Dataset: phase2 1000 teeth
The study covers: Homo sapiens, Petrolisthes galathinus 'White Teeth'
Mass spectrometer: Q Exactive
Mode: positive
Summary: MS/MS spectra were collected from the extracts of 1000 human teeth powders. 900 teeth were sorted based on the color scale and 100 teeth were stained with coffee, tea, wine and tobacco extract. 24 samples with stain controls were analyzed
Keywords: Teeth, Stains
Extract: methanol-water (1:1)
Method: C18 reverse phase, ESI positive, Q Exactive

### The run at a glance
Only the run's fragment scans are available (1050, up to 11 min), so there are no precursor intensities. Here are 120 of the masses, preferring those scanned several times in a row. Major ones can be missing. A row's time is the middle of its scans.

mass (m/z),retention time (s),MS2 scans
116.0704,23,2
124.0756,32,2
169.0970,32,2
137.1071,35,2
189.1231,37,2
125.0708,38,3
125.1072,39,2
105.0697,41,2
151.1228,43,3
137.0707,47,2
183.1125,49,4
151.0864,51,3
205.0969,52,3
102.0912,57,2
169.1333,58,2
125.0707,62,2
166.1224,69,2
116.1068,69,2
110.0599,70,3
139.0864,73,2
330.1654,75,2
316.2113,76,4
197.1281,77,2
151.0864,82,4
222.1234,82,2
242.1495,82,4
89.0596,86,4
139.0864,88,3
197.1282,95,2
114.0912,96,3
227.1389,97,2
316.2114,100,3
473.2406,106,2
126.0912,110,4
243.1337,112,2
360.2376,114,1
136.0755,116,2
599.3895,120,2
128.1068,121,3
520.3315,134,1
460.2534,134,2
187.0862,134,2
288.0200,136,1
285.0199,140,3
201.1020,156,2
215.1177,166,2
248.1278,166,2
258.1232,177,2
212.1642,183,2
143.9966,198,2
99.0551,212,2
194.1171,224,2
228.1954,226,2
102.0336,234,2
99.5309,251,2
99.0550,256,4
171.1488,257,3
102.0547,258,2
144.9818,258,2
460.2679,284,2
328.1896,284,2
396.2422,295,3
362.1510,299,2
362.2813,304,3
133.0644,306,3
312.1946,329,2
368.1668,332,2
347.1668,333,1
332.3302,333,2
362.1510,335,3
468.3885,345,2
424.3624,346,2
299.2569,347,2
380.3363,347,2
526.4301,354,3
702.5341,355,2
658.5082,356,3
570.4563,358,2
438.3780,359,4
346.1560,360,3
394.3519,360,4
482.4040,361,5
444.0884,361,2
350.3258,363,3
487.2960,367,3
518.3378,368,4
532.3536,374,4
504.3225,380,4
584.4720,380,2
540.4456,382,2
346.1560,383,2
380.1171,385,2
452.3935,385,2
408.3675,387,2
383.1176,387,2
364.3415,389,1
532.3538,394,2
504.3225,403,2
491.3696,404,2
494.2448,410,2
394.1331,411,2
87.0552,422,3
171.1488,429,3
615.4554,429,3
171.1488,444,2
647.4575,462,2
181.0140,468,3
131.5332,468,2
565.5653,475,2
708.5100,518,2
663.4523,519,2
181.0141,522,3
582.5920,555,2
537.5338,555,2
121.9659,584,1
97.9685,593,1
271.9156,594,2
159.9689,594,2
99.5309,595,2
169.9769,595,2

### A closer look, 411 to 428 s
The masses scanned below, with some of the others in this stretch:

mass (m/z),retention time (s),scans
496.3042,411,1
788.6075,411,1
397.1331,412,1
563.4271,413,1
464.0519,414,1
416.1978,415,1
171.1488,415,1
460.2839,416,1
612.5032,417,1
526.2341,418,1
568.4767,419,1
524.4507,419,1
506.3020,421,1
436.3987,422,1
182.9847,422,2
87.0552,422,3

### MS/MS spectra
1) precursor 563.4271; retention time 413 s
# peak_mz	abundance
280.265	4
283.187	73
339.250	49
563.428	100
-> Tentative composition C32H60NaO6+.
Assigned peaks: 283.187: C14H28NaO4+; 339.250: C18H36NaO4+; 563.428: C32H60NaO6+ precursor

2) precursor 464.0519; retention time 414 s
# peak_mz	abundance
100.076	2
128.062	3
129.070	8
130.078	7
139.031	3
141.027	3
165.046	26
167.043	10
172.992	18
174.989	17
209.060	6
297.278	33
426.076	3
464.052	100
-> Low-mass fragments fit 129.070 C10H9+, 100.076 C5H10NO+.

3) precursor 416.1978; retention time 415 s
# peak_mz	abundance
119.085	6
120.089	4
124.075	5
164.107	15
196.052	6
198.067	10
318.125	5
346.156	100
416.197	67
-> Low-mass fragments fit 164.107 C10H14NO+, 119.085 C9H11+. Candidate ion formulas, none certain: C23H31NO4P+, score 0.18.

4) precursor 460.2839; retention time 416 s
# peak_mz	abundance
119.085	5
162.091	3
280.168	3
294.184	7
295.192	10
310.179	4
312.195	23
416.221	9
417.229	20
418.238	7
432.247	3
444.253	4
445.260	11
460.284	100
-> Tentative composition C30H38NO3+. This scan alone may not settle the call.
Assigned peaks: 119.085: C9H11+; 162.091: C10H12NO+; 280.168: C19H22NO+; 294.184: C20H24NO+; 295.192: C20H25NO+•; 310.179: C20H24NO2+; 312.195: C20H26NO2+; 416.221: C27H30NO3+; 417.229: C27H31NO3+•; 418.238: C27H32NO3+; 444.253: C29H34NO3+; 445.260: C29H35NO3+•; 460.284: C30H38NO3+ precursor

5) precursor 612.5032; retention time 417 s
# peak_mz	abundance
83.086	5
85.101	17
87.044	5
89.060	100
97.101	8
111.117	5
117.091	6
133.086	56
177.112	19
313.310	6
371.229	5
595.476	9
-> Tentatively CCCCCCCCCCCCCCCCOCCOCCOCCOCCOCCOCCOCCOCCO or a related isomer (C32H66O9, [M+NH4]+). Class: Organooxygen compounds.
Assigned peaks: 83.086: C6H11+; 85.101: C6H13+; 87.044: C4H7O2+; 97.101: C7H13+; 111.117: C8H15+; 117.091: C6H13O2+; 313.310: C20H41O2+; 595.476: C32H67O9+

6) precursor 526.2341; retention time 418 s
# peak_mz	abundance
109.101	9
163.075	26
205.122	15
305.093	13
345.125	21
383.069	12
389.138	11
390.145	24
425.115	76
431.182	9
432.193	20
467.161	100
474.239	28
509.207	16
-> Neutral losses: NH3 to 509.207, C3H9N to 467.161. Low-mass fragments fit 109.101 C8H13+. Candidate ion formulas, none certain: C29H37NO6P+, score 0.10.

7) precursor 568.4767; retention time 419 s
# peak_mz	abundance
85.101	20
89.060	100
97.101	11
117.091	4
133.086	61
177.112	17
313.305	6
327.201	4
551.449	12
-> Tentatively CCCCCCCCCCCCCCCCOCCOCCOCCOCCOCCOCCOCCO or a related isomer (C30H62O8, [M+NH4]+).
Assigned peaks: 85.101: C6H13+; 97.101: C7H13+; 117.091: C6H13O2+; 327.201: C14H31O8+; 551.449: C30H63O8+

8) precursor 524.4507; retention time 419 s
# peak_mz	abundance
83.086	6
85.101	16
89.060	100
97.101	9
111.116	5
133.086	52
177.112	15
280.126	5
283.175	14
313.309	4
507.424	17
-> Tentatively CCCCCCCCCCCCCCCCOCCOCCOCCOCCOCCOCCO or a related isomer (C28H58O7, [M+NH4]+).
Assigned peaks: 83.086: C6H11+; 85.101: C6H13+; 97.101: C7H13+; 111.116: C8H15+; 283.175: C12H27O7+; 507.424: C28H59O7+

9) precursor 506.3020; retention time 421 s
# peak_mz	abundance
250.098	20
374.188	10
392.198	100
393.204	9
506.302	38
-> Candidate ion formulas, none certain: C28H45NO5P+, score 0.24.

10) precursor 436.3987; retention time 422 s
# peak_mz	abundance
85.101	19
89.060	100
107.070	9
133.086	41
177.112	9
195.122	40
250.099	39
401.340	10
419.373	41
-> Likely 2-[2-[2-(2-hexadecoxyethoxy)ethoxy]ethoxy]ethanol, CCCCCCCCCCCCCCCCOCCOCCOCCOCCO or a close isomer (C24H50O5, [M+NH4]+).
Assigned peaks: 85.101: C6H13+; 107.070: C4H11O3+; 195.122: C8H19O5+; 419.373: C24H51O5+

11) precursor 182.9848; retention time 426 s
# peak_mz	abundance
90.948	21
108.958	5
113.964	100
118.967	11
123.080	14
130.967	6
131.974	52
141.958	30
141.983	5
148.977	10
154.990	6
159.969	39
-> Reads as inorganic or metal-containing ion.

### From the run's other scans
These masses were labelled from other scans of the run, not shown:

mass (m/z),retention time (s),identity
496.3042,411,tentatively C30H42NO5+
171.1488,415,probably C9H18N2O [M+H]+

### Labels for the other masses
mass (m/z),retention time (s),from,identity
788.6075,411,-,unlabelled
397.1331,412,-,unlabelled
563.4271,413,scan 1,tentatively C32H60NaO6+
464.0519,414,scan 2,unlabelled
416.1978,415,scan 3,unlabelled
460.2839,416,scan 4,tentatively C30H38NO3+
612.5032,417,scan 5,"tentatively CCCCCCCCCCCCCCCCOCCOCCOCCOCCOCCOCCOCCOCCO or an isomer, C32H66O9 [M+NH4]+, usually a lab contaminant"
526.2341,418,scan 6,unlabelled
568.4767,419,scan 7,"tentatively CCCCCCCCCCCCCCCCOCCOCCOCCOCCOCCOCCOCCO or an isomer, C30H62O8 [M+NH4]+, usually a lab contaminant"
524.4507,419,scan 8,"tentatively CCCCCCCCCCCCCCCCOCCOCCOCCOCCOCCOCCO or an isomer, C28H58O7 [M+NH4]+, usually a lab contaminant"
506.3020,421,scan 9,unlabelled
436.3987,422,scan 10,"likely 2-[2-[2-(2-hexadecoxyethoxy)ethoxy]ethoxy]ethanol or an isomer, C24H50O5 [M+NH4]+, usually a lab contaminant"
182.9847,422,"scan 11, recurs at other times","probably an inorganic or metal-containing ion (perhaps background, or a peak's tail)"
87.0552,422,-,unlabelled